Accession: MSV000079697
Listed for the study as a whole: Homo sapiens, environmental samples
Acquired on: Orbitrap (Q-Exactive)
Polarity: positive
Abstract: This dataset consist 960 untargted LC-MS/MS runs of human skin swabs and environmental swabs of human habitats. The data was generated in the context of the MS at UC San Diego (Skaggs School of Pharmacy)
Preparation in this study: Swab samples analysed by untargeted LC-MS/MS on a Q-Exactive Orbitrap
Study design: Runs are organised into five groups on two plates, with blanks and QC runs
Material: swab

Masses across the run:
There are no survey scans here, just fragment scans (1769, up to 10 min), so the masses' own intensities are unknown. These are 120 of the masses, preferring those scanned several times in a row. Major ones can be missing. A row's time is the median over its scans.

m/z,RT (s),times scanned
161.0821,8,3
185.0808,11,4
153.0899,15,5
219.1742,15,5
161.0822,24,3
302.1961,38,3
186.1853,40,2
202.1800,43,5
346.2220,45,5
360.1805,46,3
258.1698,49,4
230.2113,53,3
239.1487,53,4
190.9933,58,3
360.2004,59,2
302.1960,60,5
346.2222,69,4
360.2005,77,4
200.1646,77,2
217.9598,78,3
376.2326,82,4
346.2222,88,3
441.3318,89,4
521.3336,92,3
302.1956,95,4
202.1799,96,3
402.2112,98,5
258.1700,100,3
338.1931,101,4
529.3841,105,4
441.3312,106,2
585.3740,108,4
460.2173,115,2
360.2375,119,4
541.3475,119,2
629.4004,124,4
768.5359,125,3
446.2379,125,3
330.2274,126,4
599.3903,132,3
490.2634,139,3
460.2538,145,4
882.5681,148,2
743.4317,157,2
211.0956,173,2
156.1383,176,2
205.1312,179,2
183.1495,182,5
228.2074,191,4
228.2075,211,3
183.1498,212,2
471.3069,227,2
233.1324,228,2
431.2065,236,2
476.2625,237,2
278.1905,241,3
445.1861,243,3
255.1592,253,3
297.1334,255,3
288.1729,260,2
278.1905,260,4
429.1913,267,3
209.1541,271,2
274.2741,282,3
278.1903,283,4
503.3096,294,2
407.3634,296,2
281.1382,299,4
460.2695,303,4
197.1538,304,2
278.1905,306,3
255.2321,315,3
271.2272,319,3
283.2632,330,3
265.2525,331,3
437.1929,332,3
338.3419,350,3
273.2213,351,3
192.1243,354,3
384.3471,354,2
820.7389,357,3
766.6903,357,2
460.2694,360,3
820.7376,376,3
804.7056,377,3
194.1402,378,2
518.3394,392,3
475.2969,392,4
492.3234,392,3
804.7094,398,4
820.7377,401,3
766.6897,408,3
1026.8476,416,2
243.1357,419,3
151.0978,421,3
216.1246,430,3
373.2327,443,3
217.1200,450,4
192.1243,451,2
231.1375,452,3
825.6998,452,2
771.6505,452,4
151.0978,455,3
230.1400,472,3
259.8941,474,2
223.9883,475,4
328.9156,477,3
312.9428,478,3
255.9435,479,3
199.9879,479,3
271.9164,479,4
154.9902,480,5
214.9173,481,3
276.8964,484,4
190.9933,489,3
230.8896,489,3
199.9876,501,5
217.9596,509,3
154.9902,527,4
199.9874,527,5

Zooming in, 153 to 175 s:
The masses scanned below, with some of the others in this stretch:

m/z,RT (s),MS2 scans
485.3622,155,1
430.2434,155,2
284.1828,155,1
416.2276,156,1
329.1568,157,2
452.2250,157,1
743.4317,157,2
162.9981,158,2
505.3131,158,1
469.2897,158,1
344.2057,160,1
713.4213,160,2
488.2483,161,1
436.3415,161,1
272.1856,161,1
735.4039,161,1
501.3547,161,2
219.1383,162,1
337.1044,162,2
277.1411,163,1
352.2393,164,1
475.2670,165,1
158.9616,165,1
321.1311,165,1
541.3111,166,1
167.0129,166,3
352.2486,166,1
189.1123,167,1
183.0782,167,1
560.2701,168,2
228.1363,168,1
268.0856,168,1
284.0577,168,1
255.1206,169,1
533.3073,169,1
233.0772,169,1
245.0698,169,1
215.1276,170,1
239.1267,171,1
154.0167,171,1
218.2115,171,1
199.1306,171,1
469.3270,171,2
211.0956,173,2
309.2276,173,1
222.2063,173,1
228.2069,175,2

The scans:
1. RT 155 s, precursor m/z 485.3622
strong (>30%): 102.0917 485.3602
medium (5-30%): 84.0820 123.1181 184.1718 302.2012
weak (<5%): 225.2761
[M+H]+ of C26H48N2O6, probably CC1(C)CC(OC(=O)CCC(=O)OC2CC(C)(C)N(CCO)C(C)(C)C2)CC(C)(C)N1CCO. (p = 0.72).
Peak formulas, by exact mass:
m/z 84.0820 C5H10N+ tetrahydropyridinium (piperidine type)
m/z 102.0917 C5H12NO+
m/z 485.3602 C26H49N2O6+ (precursor)
Ranked candidates for C26H48N2O6 [M+H]+:
CC1(C)CC(OC(=O)CCC(=O)OC2CC(C)(C)N(CCO)C(C)(C)C2)CC(C)(C)N1CCO: 0.72
CCON1C(C)(C)CC(OC(=O)CCC(=O)OC2CC(C)(C)N(OCC)C(C)(C)C2)CC1(C)C: 0.04
something else: 0.24

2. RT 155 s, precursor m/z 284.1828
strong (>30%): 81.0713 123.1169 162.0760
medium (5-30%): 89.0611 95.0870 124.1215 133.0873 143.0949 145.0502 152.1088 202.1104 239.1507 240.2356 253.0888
Composition C13H27NNaO4+; not identified further. Another ion of the same compound would help confirm this. (p = 0.93).
Peak formulas, by exact mass:
m/z 133.0873 C6H13O3+
m/z 145.0502 C6H9O4+
m/z 162.0760 C6H12NO4+

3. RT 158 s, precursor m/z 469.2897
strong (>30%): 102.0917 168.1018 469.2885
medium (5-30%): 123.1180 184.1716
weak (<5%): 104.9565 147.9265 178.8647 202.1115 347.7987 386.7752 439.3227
By mass alone: 102.0917 C5H12NO+.

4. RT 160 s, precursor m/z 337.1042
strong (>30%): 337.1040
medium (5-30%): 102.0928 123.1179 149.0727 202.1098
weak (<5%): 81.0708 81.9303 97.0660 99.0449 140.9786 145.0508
Composition C18H18NaO5+; not identified further. Another ion of the same compound would help confirm this.

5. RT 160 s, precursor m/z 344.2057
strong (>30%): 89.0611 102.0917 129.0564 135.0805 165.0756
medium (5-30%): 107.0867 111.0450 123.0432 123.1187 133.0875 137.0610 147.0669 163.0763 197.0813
Best ion formula, uncertain: C17H30NO6+. This scan alone may not settle the call. (p = 0.87).
Peak formulas, by exact mass:
m/z 107.0867 C8H11+
m/z 111.0450 C6H7O2+
m/z 135.0805 C9H11O+
m/z 137.0610 C8H9O2+
m/z 163.0763 C10H11O2+
m/z 165.0756 C6H13O5+
m/z 197.0813 C10H13O4+

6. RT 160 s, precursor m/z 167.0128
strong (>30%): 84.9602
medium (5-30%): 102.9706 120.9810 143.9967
Reads as inorganic or metal-containing ion. (p = 0.80)

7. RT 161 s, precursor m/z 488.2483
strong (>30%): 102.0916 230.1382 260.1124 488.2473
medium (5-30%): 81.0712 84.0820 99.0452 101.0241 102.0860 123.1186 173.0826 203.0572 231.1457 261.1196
By mass alone: 101.0241 C4H5O3+, 99.0452 C5H7O2+.

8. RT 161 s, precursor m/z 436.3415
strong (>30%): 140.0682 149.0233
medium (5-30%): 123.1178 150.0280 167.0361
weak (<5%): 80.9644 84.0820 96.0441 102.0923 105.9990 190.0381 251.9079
Best ion formula, uncertain: C26H46NO4+. Much of the strong signal is not assigned to this ion.

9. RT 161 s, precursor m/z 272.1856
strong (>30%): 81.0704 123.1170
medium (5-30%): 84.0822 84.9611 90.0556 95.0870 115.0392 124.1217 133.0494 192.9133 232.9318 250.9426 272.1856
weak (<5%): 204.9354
Composition C14H26NO4+; not identified further. This scan alone may not settle the call. (p = 0.98).
Peak formulas, by exact mass:
m/z 81.0704 C6H9+
m/z 90.0556 C3H8NO2+
m/z 115.0392 C5H7O3+
m/z 133.0494 C5H9O4+
m/z 272.1856 C14H26NO4+ (precursor)

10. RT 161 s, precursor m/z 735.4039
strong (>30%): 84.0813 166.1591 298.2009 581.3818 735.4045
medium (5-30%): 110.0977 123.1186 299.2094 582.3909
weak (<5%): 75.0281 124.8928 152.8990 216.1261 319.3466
By mass alone: 166.1591 C11H20N+, 84.0813 C5H10N+. Often a marker: 84.0813 (lysine or pipecolate immonium); isomers are possible.

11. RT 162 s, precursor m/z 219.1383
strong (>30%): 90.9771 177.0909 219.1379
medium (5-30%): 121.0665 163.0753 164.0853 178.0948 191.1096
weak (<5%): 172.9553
Likely formula C14H18O2 ([M+H]+, ion C14H19O2+). (p = 0.72).
Peak formulas, by exact mass:
m/z 163.0753 C10H11O2+
m/z 177.0909 C11H13O2+
m/z 219.1379 C14H19O2+ (precursor)
Ranked candidates for C14H18O2 [M+H]+:
2,2,7,7-tetramethyl-3,6-dihydrofuro[3,2-g][1]benzofuran, CC1(C)Cc2ccc3c(c2O1)OC(C)(C)C3: 0.20
2,2-dimethyl-7-(2-methylprop-2-enoxy)-3H-1-benzofuran, C=C(C)COc1cccc2c1OC(C)(C)C2: 0.16
3,8-dimethyl-2,3,4,7,8,9-hexahydropyrano[2,3-g]chromene, CC1COc2cc3c(cc2C1)OCC(C)C3: 0.06
something else: 0.58

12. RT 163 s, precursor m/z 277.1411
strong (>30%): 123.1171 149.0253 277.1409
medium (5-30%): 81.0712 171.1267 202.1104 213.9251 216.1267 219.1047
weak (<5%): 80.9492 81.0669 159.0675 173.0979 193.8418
Best ion formula, uncertain: C14H22NaO4+. Another ion of the same compound would help confirm this.

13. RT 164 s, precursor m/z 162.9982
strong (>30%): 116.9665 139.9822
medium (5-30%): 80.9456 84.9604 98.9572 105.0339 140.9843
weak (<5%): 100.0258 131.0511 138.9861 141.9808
Reads as inorganic or metal-containing ion. (p = 0.80)

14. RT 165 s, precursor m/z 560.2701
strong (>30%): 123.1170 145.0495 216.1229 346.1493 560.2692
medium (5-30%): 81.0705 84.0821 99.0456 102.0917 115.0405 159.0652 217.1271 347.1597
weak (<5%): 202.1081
By mass alone: 102.0917 C5H12NO+, 81.0705 C6H9+.

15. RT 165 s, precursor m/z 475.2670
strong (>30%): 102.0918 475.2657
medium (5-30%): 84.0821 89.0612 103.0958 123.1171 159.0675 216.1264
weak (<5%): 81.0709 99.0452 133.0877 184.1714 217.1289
By mass alone: 102.0918 C5H12NO+.

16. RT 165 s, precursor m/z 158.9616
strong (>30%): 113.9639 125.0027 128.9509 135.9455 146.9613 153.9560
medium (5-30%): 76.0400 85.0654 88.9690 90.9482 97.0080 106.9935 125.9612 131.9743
Reads as salt cluster ion. (p = 0.80)

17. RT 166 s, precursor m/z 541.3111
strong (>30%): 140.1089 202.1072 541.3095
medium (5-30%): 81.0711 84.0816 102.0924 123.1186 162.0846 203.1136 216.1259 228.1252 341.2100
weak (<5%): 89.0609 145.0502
By mass alone: 102.0924 C5H12NO+, 84.0816 C5H10N+.

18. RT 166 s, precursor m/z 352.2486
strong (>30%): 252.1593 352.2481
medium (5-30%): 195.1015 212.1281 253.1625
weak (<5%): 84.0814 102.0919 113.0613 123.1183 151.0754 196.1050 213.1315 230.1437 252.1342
Best ion formula, uncertain: C20H34NO4+. (p = 0.68).
Peak formulas, by exact mass:
m/z 84.0814 C5H10N+
m/z 102.0919 C5H12NO+
m/z 151.0754 C9H11O2+
m/z 195.1015 C11H15O3+
m/z 212.1281 C11H18NO3+
m/z 252.1593 C14H22NO3+
m/z 352.2481 C20H34NO4+ (precursor)

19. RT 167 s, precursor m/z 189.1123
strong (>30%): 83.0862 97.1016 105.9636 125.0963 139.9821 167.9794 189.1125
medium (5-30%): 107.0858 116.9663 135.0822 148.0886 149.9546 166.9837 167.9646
Best ion formula, uncertain: C9H17O4+.

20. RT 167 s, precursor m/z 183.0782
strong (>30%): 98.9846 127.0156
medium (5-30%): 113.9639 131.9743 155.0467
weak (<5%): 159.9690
[M+H]+ of C6H15O4P; probably Triethyl phosphate, CCOP(=O)(OCC)OCC or a near isomer. (p = 0.84). Class: Organic phosphoric acids and derivatives.
Peak formulas, by exact mass:
m/z 98.9846 H4O4P+
m/z 127.0156 C2H8O4P+
m/z 155.0467 C4H12O4P+
Ranked candidates for C6H15O4P [M+H]+:
Triethyl phosphate, CCOP(=O)(OCC)OCC: 0.49
something else: 0.51

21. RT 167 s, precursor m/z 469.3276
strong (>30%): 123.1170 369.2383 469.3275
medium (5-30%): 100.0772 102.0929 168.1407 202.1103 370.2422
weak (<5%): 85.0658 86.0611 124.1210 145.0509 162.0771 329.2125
Tentative formulas, best first: C25H45N2O6+, score 0.22.

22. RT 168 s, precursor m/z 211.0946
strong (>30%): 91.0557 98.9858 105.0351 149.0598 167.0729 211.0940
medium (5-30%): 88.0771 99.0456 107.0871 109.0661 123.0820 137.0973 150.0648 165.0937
Best ion formula, uncertain: C9H16NaO4+. This scan alone may not settle the call.

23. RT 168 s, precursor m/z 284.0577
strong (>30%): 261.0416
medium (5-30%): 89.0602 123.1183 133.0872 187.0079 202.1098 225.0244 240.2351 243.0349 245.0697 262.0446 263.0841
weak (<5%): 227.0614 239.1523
By mass alone: 133.0872 C6H13O3+, 89.0602 C4H9O2+.

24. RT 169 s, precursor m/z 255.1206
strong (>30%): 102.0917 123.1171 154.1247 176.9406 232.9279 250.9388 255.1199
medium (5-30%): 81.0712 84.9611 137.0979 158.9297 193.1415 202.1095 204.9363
Composition C11H20NaO5+; not identified further. Another ion of the same compound would help confirm this. Much of the strong signal is not assigned to this ion.

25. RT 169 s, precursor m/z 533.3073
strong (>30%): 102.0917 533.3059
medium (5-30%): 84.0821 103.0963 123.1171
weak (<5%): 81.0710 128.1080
By mass alone: 102.0917 C5H12NO+.

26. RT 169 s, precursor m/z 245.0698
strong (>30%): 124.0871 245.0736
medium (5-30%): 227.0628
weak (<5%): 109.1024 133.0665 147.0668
Tentative formulas, best first: C8H13N4O3S+, score 0.48. By mass alone: 124.0871 C6H10N3+.

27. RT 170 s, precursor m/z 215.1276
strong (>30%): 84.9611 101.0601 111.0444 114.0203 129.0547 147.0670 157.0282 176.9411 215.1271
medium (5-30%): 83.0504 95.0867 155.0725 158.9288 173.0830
Composition C11H19O4+; not identified further. This scan alone may not settle the call.

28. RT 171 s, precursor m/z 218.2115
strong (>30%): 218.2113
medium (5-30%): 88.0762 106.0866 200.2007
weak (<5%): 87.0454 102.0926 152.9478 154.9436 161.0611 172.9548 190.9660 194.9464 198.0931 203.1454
Composition C12H28NO2+; not identified further. (p = 0.98).
Peak formulas, by exact mass:
m/z 200.2007 C12H26NO+
m/z 218.2113 C12H28NO2+ (precursor)

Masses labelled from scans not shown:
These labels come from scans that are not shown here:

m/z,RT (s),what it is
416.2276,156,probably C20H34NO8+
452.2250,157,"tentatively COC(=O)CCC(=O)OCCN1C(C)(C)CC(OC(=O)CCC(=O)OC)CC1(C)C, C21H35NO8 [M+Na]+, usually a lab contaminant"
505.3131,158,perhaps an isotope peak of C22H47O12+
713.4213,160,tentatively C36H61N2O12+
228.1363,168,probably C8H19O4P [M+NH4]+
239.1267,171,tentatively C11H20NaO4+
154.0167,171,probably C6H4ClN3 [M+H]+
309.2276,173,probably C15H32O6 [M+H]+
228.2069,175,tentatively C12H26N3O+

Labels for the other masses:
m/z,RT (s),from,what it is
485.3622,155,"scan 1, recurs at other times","likely CC1(C)CC(OC(=O)CCC(=O)OC2CC(C)(C)N(CCO)C(C)(C)C2)CC(C)(C)N1CCO, C26H48N2O6 [M+H]+, usually a lab contaminant (perhaps background, or a peak's tail)"
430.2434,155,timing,"probably [M+H]+ of the molecule that gives 452.2250 (C21H35NO8), usually a lab contaminant"
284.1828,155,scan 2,probably C13H27NNaO4+
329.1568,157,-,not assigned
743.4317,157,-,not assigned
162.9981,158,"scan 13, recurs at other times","probably an inorganic or metal-containing ion (perhaps background, or a peak's tail)"
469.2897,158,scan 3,not assigned
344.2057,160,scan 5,tentatively C17H30NO6+
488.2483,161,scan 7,not assigned
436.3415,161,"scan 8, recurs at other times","tentatively C26H46NO4+ (the spectrum may be mixed) (perhaps background, or a peak's tail)"
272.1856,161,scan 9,probably C14H26NO4+
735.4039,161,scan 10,not assigned
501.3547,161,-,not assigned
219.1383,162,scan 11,probably C14H18O2 [M+H]+
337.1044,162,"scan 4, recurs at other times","probably C18H18NaO5+ (perhaps background, or a peak's tail)"
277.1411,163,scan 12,tentatively C14H22NaO4+
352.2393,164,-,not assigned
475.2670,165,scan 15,not assigned
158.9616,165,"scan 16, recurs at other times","probably a salt cluster ion (perhaps background, or a peak's tail)"
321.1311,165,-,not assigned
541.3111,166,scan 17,not assigned
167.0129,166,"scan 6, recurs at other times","probably an inorganic or metal-containing ion (perhaps background, or a peak's tail)"
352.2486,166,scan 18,tentatively C20H34NO4+
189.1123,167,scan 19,tentatively C9H17O4+
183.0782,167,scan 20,"likely Triethyl phosphate or an isomer, C6H15O4P [M+H]+, usually a lab contaminant"
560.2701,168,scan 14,not assigned
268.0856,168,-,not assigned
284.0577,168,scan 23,not assigned
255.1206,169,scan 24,probably C11H20NaO5+ (the spectrum may be mixed)
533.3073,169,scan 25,not assigned
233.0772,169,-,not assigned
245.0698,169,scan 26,not assigned
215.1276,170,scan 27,probably C11H19O4+
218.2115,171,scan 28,C12H28NO2+
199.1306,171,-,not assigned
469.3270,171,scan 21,not assigned
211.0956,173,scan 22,tentatively C9H16NaO4+
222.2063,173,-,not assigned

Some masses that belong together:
- At 157 s, 2 masses probably come from one molecule, tentatively COC(=O)CCC(=O)OCCN1C(C)(C)CC(OC(=O)CCC(=O)OC)CC1(C)C (C21H35NO8), usually a lab contaminant: 452.2250 [M+Na]+ and 430.2434 [M+H]+.